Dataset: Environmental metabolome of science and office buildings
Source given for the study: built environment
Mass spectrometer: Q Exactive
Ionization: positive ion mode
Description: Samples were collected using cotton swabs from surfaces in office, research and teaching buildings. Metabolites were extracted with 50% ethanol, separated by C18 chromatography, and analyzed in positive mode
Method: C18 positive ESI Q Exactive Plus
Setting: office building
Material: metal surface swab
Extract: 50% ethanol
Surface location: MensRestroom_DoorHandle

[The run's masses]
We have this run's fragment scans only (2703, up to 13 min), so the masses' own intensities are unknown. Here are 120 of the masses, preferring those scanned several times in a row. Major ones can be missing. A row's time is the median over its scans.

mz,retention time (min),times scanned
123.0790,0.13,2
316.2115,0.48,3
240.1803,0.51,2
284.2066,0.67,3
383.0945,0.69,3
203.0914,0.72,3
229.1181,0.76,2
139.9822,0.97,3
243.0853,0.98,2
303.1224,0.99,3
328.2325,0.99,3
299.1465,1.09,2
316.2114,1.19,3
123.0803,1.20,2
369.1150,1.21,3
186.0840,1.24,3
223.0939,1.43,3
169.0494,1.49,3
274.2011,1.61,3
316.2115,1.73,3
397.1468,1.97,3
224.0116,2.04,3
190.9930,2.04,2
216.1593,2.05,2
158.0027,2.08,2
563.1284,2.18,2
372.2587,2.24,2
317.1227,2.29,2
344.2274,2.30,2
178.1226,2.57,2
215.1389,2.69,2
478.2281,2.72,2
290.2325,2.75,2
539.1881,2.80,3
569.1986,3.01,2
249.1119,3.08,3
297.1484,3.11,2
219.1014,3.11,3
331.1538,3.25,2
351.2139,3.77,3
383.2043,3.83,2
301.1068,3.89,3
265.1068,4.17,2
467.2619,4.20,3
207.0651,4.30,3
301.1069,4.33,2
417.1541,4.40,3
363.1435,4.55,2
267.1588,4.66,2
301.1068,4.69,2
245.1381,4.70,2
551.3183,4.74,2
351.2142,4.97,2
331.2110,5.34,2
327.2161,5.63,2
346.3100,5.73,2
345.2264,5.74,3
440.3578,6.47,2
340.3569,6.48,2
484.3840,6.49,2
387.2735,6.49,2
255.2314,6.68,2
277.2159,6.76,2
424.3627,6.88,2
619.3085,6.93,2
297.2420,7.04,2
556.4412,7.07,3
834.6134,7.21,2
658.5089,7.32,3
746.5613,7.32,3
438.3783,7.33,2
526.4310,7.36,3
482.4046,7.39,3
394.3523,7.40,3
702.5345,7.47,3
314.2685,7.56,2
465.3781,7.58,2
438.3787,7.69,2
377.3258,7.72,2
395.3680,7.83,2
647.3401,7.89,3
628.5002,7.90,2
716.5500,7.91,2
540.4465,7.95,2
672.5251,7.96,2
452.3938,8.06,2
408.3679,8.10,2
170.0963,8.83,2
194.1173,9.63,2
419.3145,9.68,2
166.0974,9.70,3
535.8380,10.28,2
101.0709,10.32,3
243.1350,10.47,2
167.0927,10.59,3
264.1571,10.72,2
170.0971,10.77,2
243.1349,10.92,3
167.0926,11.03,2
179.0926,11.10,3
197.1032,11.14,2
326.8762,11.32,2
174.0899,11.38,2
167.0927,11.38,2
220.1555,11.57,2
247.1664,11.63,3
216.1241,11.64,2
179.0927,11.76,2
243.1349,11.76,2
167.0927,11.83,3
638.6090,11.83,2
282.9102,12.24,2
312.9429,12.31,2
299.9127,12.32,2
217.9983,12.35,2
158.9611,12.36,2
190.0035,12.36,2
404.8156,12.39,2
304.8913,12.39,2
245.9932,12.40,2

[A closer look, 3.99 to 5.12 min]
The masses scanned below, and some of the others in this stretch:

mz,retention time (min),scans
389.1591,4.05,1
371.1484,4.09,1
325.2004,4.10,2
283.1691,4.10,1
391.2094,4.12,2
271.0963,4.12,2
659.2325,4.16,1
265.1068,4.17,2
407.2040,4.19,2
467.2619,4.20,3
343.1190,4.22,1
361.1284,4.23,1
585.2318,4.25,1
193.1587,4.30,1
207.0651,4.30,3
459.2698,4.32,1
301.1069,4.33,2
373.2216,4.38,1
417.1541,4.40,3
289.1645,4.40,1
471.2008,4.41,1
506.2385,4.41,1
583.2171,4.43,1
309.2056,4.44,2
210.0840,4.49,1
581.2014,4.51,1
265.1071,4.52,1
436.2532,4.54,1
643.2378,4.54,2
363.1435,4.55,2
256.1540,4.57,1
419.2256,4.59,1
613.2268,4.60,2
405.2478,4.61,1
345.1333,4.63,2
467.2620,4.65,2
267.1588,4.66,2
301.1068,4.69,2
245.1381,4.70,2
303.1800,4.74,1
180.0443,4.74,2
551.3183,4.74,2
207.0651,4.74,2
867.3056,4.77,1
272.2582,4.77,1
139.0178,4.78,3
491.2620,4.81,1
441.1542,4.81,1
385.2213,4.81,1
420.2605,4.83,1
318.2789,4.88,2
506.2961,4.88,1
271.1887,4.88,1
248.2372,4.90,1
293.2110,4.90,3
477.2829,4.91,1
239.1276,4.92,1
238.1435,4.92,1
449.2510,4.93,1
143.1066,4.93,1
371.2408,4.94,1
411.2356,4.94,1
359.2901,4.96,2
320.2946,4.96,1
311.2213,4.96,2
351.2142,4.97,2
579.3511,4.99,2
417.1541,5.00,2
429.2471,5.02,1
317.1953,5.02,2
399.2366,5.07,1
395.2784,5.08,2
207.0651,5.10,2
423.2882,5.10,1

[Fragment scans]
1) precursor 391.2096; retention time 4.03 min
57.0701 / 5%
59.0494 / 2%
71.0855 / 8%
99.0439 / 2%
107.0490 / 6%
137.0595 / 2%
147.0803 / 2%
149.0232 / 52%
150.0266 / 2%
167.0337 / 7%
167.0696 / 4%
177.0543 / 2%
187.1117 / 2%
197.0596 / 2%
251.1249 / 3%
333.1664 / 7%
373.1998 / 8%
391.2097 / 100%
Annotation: Tentative composition C20H32NaO6+.
Assigned peaks: 57.0701 = C4H9+ | 71.0855 = C5H11+ | 107.0490 = C7H7O+ | 137.0595 = C8H9O2+ | 147.0803 = C10H11O+ | 149.0232 = C8H5O3+ | 167.0337 = C8H7O4+ | 167.0696 = C9H11O3+ | 187.1117 = C13H15O+ | 197.0596 = C13H9O2+ | 251.1249 = C12H20NaO4+ | 333.1664 = C17H26NaO5+ | 391.2097 = precursor

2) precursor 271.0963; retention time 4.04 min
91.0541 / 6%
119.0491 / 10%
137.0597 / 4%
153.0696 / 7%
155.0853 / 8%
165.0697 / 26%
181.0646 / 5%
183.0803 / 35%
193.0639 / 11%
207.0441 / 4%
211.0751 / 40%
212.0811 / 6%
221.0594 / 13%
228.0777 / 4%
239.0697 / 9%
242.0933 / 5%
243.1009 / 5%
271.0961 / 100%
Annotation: [M+H]+ of C16H14O4; a weak lead is COc1cc(C=Cc2ccc(O)c(C=O)c2)ccc1O or something close to it.
Ranked candidates for C16H14O4 [M+H]+: COc1cc(C=Cc2ccc(O)c(C=O)c2)ccc1O 0.12 | COc1cc(C=Cc2ccc(O)cc2)cc(C=O)c1O (in silico) 0.05 | not listed 0.83
Assigned peaks: 91.0541 = C7H7+ | 119.0491 = C8H7O+ | 137.0597 = C8H9O2+ | 153.0696 = C12H9+ | 155.0853 = C12H11+ | 165.0697 = C13H9+ | 181.0646 = C13H9O+ | 183.0803 = C13H11O+ | 193.0639 = C14H9O+ | 211.0751 = C14H11O2+ | 221.0594 = C15H9O2+ | 228.0777 = C14H12O3+• | 239.0697 = C15H11O3+ | 242.0933 = C15H14O3+• | 243.1009 = C15H15O3+ | 271.0961 = precursor

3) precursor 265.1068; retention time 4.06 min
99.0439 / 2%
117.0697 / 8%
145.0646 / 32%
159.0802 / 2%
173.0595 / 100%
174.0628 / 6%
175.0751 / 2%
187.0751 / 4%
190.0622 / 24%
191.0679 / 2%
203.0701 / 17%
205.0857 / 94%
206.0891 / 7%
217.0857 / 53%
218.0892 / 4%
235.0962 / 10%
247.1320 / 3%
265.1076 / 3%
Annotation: Ion formula C14H17O5+; adduct and structure open.
Assigned peaks: 117.0697 = C9H9+ | 145.0646 = C10H9O+ | 173.0595 = C11H9O2+ | 190.0622 = C11H10O3+• | 203.0701 = C12H11O3+ | 205.0857 = C12H13O3+ | 217.0857 = C13H13O3+ | 235.0962 = C13H15O4+ | 265.1076 = precursor

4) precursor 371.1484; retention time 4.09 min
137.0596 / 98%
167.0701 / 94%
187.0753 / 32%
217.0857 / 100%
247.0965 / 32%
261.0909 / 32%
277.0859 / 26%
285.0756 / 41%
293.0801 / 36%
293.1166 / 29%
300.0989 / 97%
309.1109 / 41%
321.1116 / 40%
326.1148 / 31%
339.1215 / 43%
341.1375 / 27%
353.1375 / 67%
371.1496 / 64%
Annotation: Ion formula C21H23O6+; adduct and structure open.
Assigned peaks: 137.0596 = C8H9O2+ | 167.0701 = C9H11O3+ | 187.0753 = C12H11O2+ | 217.0857 = C13H13O3+ | 247.0965 = C14H15O4+ | 261.0909 = C18H13O2+ | 277.0859 = C18H13O3+ | 285.0756 = C16H13O5+ | 293.0801 = C18H13O4+ | 293.1166 = C19H17O3+ | 300.0989 = C17H16O5+• | 309.1109 = C19H17O4+ | 321.1116 = C20H17O4+ | 326.1148 = C19H18O5+• | 339.1215 = C20H19O5+ | 341.1375 = C20H21O5+ | 353.1375 = C21H21O5+ | 371.1496 = precursor

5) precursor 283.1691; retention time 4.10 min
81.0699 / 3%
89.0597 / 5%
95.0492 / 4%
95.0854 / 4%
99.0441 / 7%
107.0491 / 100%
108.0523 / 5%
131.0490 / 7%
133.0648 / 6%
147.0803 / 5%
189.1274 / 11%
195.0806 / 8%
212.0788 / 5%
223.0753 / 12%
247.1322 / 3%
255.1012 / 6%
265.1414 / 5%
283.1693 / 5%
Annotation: Ion C19H23O2+, likely [M+H]+ of C19H22O2; structure open.
Assigned peaks: 95.0854 = C7H11+ | 99.0441 = C5H7O2+ | 107.0491 = C7H7O+ | 131.0490 = C9H7O+ | 133.0648 = C9H9O+ | 147.0803 = C10H11O+ | 189.1274 = C13H17O+ | 195.0806 = C14H11O+ | 283.1693 = precursor

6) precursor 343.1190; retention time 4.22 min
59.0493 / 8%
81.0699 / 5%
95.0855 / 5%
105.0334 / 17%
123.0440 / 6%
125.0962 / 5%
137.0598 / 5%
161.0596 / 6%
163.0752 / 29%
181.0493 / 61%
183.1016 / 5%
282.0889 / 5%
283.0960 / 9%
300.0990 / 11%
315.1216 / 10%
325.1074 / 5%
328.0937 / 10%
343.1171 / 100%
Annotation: By mass alone: 137.0598 C8H9O2+, 125.0962 C8H13O+, 123.0440 C7H7O2+, 95.0855 C7H11+, 81.0699 C6H9+, 59.0493 C3H7O+. No formula scored well. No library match.

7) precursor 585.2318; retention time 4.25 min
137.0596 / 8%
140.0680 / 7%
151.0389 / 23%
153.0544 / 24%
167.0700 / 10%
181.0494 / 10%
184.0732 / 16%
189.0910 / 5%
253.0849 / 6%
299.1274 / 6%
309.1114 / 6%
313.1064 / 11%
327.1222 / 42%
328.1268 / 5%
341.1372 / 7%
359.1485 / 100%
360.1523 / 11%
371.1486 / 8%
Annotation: Ion C31H37O11+, likely [M+H]+ of C31H36O11; structure open.
Ranked candidates for C31H36O11 [M+H]+: COc1cc(C(=O)C(CO)Oc2c(OC)cc(C3Oc4c(OC)cc(CCCO)cc4C3CO)cc2OC)ccc1O (in silico) 0.17 | COC1=CC2(C=C(OC)C1=O)C(CO)C(c1ccc(O)c(OC)c1)OC2C(CO)Oc1ccc(C=CCO)cc1OC 0.03 | not listed 0.80
Assigned peaks: 137.0596 = C8H9O2+ | 151.0389 = C8H7O3+ | 153.0544 = C8H9O3+ | 167.0700 = C9H11O3+ | 181.0494 = C9H9O4+ | 189.0910 = C12H13O2+ | 253.0849 = C16H13O3+ | 299.1274 = C18H19O4+ | 309.1114 = C19H17O4+ | 313.1064 = C18H17O5+ | 327.1222 = C19H19O5+ | 341.1372 = C20H21O5+ | 359.1485 = C20H23O6+ | 371.1486 = C21H23O6+

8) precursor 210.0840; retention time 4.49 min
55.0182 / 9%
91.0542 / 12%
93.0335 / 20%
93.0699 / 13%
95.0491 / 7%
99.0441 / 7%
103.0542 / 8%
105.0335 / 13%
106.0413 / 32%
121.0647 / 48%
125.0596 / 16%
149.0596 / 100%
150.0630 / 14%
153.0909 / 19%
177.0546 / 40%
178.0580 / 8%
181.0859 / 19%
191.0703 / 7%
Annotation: Ion formula C11H13O4+; adduct and structure open. What was isolated is the M+1 isotope of that ion.

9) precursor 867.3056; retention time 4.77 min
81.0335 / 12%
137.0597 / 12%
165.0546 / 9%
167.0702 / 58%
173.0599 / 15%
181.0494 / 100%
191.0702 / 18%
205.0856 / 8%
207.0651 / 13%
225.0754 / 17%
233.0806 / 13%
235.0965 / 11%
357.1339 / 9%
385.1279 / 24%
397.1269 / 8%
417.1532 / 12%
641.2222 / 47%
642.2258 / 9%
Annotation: Ion C44H51O18+, likely [M+H]+ of C44H50O18; structure open.
Ranked candidates for C44H50O18 [M+H]+: COc1cc(C(=O)C(CO)Oc2c(OC)cc(C3OCC4C(c5cc(OC)c(OC(CO)C(=O)c6cc(OC)c(O)c(OC)c6)c(OC)c5)OCC34)cc2OC)cc(OC)c1O (in silico) 0.13 | not listed 0.87
Assigned peaks: 81.0335 = C5H5O+ | 137.0597 = C8H9O2+ | 165.0546 = C9H9O3+ | 167.0702 = C9H11O3+ | 173.0599 = C11H9O2+ | 181.0494 = C9H9O4+ | 191.0702 = C11H11O3+ | 205.0856 = C12H13O3+ | 207.0651 = C11H11O4+ | 225.0754 = C11H13O5+ | 233.0806 = C13H13O4+ | 235.0965 = C13H15O4+ | 357.1339 = C20H21O6+ | 385.1279 = C21H21O7+ | 397.1269 = C22H21O7+ | 417.1532 = C22H25O8+ | 641.2222 = C33H37O13+

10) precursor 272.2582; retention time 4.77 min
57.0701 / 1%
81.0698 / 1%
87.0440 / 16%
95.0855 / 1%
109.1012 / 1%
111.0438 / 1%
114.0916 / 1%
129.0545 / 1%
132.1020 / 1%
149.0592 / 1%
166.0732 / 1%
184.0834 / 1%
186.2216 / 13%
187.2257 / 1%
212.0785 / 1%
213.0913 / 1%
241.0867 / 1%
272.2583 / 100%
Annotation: [M]+ of C16H34NO2; probably 3-carboxypropyl-decyl-dimethylazanium, CCCCCCCCCC[N+](C)(C)CCCC(=O)O or a near isomer.
Assigned peaks: 57.0701 = C4H9+ | 81.0698 = C6H9+ | 87.0440 = C4H7O2+ | 95.0855 = C7H11+ | 109.1012 = C8H13+ | 114.0916 = C6H12NO+ | 132.1020 = C6H14NO2+ | 186.2216 = C12H28N+ | 272.2583 = precursor

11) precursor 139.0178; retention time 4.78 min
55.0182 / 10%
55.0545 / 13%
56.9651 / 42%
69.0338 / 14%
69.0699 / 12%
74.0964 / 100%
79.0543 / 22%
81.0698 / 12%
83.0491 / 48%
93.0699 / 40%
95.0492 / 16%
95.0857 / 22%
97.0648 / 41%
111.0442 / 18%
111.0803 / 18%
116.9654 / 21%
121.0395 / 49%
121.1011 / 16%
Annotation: By mass alone: 55.0545 C4H7+. No formula scored well. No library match.

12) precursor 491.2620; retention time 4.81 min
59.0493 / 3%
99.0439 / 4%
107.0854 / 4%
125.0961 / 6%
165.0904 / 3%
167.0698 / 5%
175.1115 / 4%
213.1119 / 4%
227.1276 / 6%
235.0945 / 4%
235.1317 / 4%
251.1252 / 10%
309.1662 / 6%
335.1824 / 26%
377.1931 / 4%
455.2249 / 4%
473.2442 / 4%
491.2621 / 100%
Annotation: Tentative composition C25H40NaO8+. This scan alone may not settle the call.
Assigned peaks: 59.0493 = C3H7O+ | 99.0439 = C5H7O2+ | 107.0854 = C8H11+ | 125.0961 = C8H13O+ | 165.0904 = C10H13O2+ | 167.0698 = C9H11O3+ | 175.1115 = C12H15O+ | 213.1119 = C11H17O4+ | 227.1276 = C12H19O4+ | 235.0945 = C11H16NaO4+ | 235.1317 = C14H19O3+ | 251.1252 = C12H20NaO4+ | 309.1662 = C15H26NaO5+ | 335.1824 = C17H28NaO5+ | 377.1931 = C19H30NaO6+ | 491.2621 = precursor

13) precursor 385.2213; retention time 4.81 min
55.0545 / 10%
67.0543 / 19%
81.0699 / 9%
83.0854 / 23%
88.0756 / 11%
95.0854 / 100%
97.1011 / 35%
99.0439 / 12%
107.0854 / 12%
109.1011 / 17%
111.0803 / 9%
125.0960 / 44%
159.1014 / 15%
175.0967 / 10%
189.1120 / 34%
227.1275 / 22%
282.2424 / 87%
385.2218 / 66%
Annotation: Tentative composition C20H33O7+. This ion alone may not settle the call.
Assigned peaks: 55.0545 = C4H7+ | 67.0543 = C5H7+ | 81.0699 = C6H9+ | 83.0854 = C6H11+ | 95.0854 = C7H11+ | 97.1011 = C7H13+ | 99.0439 = C5H7O2+ | 107.0854 = C8H11+ | 109.1011 = C8H13+ | 111.0803 = C7H11O+ | 125.0960 = C8H13O+ | 159.1014 = C8H15O3+ | 175.0967 = C8H15O4+ | 189.1120 = C9H17O4+ | 227.1275 = C12H19O4+ | 385.2218 = precursor

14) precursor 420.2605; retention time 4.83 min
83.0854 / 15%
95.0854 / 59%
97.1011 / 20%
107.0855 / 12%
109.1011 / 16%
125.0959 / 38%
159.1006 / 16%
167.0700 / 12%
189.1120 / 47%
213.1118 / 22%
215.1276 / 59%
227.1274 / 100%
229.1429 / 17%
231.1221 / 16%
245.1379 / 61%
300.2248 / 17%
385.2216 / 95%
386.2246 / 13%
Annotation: Tentative composition C20H38NO8+.
Assigned peaks: 83.0854 = C6H11+ | 95.0854 = C7H11+ | 97.1011 = C7H13+ | 107.0855 = C8H11+ | 109.1011 = C8H13+ | 125.0959 = C8H13O+ | 159.1006 = C8H15O3+ | 167.0700 = C9H11O3+ | 189.1120 = C9H17O4+ | 213.1118 = C11H17O4+ | 215.1276 = C11H19O4+ | 227.1274 = C12H19O4+ | 229.1429 = C12H21O4+ | 231.1221 = C11H19O5+ | 245.1379 = C12H21O5+ | 385.2216 = C20H33O7+

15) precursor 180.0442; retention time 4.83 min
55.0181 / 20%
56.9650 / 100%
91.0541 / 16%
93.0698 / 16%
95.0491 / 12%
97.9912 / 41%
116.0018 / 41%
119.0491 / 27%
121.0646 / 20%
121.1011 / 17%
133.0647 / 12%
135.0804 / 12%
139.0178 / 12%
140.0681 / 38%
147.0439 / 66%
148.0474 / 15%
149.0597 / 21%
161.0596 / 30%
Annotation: By mass alone: 55.0181 C3H3O+. No formula scored well. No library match.

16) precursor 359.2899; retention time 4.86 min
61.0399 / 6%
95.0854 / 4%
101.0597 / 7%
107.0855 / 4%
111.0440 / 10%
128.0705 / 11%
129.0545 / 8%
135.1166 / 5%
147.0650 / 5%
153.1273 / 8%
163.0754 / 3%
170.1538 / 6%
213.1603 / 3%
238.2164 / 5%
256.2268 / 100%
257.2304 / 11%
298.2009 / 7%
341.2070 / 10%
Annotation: Ion C19H39N2O4+, likely [M+H]+ of C19H38N2O4; structure open. This scan alone may not settle the call.
Assigned peaks: 101.0597 = C5H9O2+ | 111.0440 = C6H7O2+ | 128.0705 = C6H10NO2+ | 129.0545 = C6H9O3+ | 135.1166 = C10H15+ | 147.0650 = C6H11O4+ | 153.1273 = C10H17O+ | 170.1538 = C10H20NO+ | 238.2164 = C15H28NO+ | 256.2268 = C15H30NO2+

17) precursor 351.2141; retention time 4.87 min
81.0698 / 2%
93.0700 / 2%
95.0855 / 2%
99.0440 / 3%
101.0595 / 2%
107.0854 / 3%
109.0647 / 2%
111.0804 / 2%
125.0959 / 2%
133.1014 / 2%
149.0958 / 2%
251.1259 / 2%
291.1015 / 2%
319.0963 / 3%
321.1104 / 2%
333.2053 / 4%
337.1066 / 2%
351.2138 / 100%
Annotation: Ion C18H32NaO5+, likely [M+Na]+ of C18H32O5; structure open. This ion alone may not settle the call.
Assigned peaks: 81.0698 = C6H9+ | 93.0700 = C7H9+ | 95.0855 = C7H11+ | 99.0440 = C5H7O2+ | 101.0595 = C5H9O2+ | 107.0854 = C8H11+ | 109.0647 = C7H9O+ | 111.0804 = C7H11O+ | 125.0959 = C8H13O+ | 133.1014 = C10H13+ | 149.0958 = C10H13O+ | 251.1259 = C12H20NaO4+ | 351.2138 = precursor

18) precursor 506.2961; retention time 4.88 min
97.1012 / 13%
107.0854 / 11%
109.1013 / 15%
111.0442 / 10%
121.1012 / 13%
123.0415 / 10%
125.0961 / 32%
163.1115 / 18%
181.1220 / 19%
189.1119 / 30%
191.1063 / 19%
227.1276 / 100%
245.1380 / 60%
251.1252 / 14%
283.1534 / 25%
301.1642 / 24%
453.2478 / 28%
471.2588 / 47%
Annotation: Tentative composition C24H44NO10+.
Assigned peaks: 97.1012 = C7H13+ | 107.0854 = C8H11+ | 109.1013 = C8H13+ | 111.0442 = C6H7O2+ | 121.1012 = C9H13+ | 125.0961 = C8H13O+ | 163.1115 = C11H15O+ | 181.1220 = C11H17O2+ | 189.1119 = C9H17O4+ | 191.1063 = C12H15O2+ | 227.1276 = C12H19O4+ | 245.1380 = C12H21O5+ | 283.1534 = C15H23O5+ | 301.1642 = C15H25O6+ | 453.2478 = C24H37O8+ | 471.2588 = C24H39O9+

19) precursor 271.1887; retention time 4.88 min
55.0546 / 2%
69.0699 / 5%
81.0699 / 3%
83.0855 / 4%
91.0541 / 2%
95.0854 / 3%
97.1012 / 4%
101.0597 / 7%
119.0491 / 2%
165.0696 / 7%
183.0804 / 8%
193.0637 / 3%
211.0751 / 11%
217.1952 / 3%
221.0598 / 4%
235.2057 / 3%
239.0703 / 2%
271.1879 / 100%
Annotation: Tentative composition C13H28NaO4+. This ion alone may not settle the call.

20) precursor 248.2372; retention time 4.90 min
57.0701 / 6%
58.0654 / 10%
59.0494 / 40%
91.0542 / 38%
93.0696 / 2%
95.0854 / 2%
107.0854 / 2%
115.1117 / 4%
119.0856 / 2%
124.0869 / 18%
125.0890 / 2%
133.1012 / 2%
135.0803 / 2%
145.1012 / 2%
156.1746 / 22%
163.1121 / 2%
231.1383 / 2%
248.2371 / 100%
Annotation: Ion formula C17H30N+; adduct and structure open.
Assigned peaks: 57.0701 = C4H9+ | 58.0654 = C3H8N+ | 91.0542 = C7H7+ | 93.0696 = C7H9+ | 95.0854 = C7H11+ | 107.0854 = C8H11+ | 119.0856 = C9H11+ | 133.1012 = C10H13+ | 156.1746 = C10H22N+ | 248.2371 = precursor

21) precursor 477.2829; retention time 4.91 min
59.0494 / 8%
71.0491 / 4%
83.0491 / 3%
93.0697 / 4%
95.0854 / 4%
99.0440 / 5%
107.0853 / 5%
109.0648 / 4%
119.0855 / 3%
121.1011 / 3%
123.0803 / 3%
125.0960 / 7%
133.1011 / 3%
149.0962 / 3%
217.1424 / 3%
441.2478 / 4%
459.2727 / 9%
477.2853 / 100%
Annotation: Precursor loses H2O to 459.2727. Tentative formulas, best first: C27H41O7+, score 0.76. Assuming C27H41O7+: assigned product ions: 459.2727 C27H39O6+, 217.1424 C11H21O4+, 149.0962 C10H13O+, 133.1011 C10H13+, 125.0960 C8H13O+, 123.0803 C8H11O+, 121.1011 C9H13+, 119.0855 C9H11+, 109.0648 C7H9O+, 107.0853 C8H11+, 99.0440 C5H7O2+, 95.0854 C7H11+, 93.0697 C7H9+, 83.0491 C5H7O+, 71.0491 C4H7O+, 59.0494 C3H7O+. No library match. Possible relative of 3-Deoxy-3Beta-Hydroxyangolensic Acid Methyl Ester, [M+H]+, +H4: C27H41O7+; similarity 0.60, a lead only.

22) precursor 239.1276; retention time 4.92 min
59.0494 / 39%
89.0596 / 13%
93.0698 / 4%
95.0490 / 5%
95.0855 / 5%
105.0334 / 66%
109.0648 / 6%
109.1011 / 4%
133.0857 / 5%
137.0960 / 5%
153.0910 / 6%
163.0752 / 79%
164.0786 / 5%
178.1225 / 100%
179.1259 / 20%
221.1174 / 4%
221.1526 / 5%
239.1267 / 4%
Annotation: Ion C13H19O4+, likely [M+H]+ of C13H18O4; structure open. Class: Benzene and substituted derivatives.
Assigned peaks: 59.0494 = C3H7O+ | 89.0596 = C4H9O2+ | 95.0490 = C6H7O+ | 95.0855 = C7H11+ | 105.0334 = C7H5O+ | 109.0648 = C7H9O+ | 109.1011 = C8H13+ | 133.0857 = C6H13O3+ | 137.0960 = C9H13O+ | 153.0910 = C9H13O2+ | 163.0752 = C10H11O2+ | 239.1267 = precursor

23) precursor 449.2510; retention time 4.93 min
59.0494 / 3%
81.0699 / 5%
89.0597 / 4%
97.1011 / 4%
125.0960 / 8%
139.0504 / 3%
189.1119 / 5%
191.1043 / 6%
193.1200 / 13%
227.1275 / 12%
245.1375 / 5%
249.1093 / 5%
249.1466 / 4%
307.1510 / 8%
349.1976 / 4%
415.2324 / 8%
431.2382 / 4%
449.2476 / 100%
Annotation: By mass alone: 139.0504 C6H7N2O2+, 125.0960 C8H13O+, 97.1011 C7H13+, 89.0597 C4H9O2+, 81.0699 C6H9+, 59.0494 C3H7O+. Commonly read as 89.0597 (polyethylene glycol unit), though other structures fit. Tentative formulas, best first: C23H38NaO7+, score 0.25; C21H33N6O5+, score 0.13. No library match.

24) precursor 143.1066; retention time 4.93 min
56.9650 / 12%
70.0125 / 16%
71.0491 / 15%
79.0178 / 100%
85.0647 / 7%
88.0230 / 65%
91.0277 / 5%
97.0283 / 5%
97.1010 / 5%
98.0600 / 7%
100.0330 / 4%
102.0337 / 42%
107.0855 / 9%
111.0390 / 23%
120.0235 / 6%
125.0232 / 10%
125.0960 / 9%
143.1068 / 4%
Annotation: Ion C8H15O2+, likely [M+H]+ of C8H14O2; structure open. Much of the strong signal is not assigned to this ion.

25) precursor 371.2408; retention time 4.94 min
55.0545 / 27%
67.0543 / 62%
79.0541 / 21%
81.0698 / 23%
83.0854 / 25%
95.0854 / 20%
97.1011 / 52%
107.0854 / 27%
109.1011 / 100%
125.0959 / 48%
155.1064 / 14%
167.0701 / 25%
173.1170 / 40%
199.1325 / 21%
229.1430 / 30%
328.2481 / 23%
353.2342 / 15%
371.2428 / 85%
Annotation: Ion C20H35O6+, likely [M+H]+ of C20H34O6; structure open.
Assigned peaks: 55.0545 = C4H7+ | 67.0543 = C5H7+ | 79.0541 = C6H7+ | 81.0698 = C6H9+ | 83.0854 = C6H11+ | 95.0854 = C7H11+ | 97.1011 = C7H13+ | 107.0854 = C8H11+ | 109.1011 = C8H13+ | 125.0959 = C8H13O+ | 155.1064 = C9H15O2+ | 167.0701 = C9H11O3+ | 173.1170 = C9H17O3+ | 199.1325 = C11H19O3+ | 229.1430 = C12H21O4+ | 371.2428 = precursor

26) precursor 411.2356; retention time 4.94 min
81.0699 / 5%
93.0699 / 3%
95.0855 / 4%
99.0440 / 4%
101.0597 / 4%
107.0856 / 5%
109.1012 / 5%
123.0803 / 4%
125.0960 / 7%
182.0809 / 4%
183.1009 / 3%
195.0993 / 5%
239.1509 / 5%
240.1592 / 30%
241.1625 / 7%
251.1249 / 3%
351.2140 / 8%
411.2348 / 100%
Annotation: Precursor loses C2H4O2 to 351.2140. By mass alone: 125.0960 C8H13O+, 123.0803 C8H11O+, 109.1012 C8H13+, 107.0856 C8H11+, 101.0597 C5H9O2+, 99.0440 C5H7O2+, 95.0855 C7H11+, 93.0699 C7H9+, 81.0699 C6H9+. No formula scored well. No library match.

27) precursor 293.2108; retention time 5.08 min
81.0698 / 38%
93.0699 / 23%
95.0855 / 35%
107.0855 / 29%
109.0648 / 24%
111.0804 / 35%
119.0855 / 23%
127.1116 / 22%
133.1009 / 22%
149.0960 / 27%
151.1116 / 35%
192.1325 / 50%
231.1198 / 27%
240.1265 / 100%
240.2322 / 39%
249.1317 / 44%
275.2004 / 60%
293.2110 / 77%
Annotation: Tentative composition C18H29O3+.
Assigned peaks: 81.0698 = C6H9+ | 93.0699 = C7H9+ | 95.0855 = C7H11+ | 107.0855 = C8H11+ | 109.0648 = C7H9O+ | 111.0804 = C7H11O+ | 119.0855 = C9H11+ | 127.1116 = C8H15O+ | 133.1009 = C10H13+ | 149.0960 = C10H13O+ | 151.1116 = C10H15O+ | 275.2004 = C18H27O2+ | 293.2110 = precursor

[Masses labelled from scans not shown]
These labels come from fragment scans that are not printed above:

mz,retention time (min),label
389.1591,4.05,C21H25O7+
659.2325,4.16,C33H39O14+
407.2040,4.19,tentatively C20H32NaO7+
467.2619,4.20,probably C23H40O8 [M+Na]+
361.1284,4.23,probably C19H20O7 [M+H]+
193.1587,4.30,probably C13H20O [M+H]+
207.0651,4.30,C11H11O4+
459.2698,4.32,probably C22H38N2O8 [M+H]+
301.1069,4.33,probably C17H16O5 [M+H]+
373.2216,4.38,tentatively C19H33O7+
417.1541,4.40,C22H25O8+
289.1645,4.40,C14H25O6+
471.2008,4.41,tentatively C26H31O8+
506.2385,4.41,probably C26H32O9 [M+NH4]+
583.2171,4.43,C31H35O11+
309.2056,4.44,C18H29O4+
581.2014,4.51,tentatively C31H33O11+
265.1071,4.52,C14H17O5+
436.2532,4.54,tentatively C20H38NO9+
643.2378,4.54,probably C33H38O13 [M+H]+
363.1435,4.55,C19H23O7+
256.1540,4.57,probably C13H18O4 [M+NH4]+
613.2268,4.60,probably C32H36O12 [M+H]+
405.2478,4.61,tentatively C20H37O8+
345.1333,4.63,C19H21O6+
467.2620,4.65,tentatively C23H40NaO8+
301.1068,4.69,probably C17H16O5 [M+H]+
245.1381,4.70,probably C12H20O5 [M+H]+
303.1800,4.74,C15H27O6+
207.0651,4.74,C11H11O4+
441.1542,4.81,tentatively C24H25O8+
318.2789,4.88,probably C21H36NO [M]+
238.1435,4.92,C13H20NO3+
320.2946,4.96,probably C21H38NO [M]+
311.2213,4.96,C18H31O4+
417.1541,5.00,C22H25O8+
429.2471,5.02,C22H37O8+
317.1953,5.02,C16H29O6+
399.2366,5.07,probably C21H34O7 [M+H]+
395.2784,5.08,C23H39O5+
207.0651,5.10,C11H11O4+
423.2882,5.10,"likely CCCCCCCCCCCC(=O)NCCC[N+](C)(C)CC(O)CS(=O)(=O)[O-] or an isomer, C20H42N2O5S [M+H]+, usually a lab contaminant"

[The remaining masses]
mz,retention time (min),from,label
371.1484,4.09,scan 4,C21H23O6+
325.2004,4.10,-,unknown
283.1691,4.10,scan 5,probably C19H22O2 [M+H]+
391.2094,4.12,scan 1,tentatively C20H32NaO6+
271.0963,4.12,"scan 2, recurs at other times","tentatively COc1cc(C=Cc2ccc(O)c(C=O)c2)ccc1O or an isomer, C16H14O4 [M+H]+ (perhaps background, or a peak's tail)"
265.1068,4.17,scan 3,C14H17O5+
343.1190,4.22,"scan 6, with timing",probably [M+H-H2O]+ of the molecule that gives 361.1284 (C19H20O7)
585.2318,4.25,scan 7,probably C31H36O11 [M+H]+
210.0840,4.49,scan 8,perhaps an isotope peak of C11H13O4+
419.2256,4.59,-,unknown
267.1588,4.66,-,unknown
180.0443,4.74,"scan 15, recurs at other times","unknown (perhaps background, or a peak's tail)"
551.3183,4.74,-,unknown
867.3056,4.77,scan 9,probably C44H50O18 [M+H]+
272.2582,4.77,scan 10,"likely 3-carboxypropyl-decyl-dimethylazanium or an isomer, C16H34NO2 [M]+, usually a lab contaminant"
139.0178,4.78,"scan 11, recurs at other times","unknown (perhaps background, or a peak's tail)"
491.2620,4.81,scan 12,tentatively C25H40NaO8+
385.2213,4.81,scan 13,tentatively C20H33O7+
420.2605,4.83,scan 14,tentatively C20H38NO8+
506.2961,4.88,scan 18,tentatively C24H44NO10+
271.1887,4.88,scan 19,tentatively C13H28NaO4+
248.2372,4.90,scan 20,C17H30N+
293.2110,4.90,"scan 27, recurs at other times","tentatively C18H29O3+ (perhaps background, or a peak's tail)"
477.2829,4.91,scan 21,unknown
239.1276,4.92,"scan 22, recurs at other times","probably C13H18O4 [M+H]+ (perhaps background, or a peak's tail)"
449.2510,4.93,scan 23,unknown
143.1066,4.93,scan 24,probably C8H14O2 [M+H]+ (the spectrum may be mixed)
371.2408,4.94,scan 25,probably C20H34O6 [M+H]+
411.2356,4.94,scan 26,unknown
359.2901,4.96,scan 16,probably C19H38N2O4 [M+H]+
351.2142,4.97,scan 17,probably C18H32O5 [M+Na]+
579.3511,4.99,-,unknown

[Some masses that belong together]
- At 4.23 min, 2 masses probably come from one molecule, C19H20O7: 361.1284 [M+H]+ and 343.1190 [M+H-H2O]+.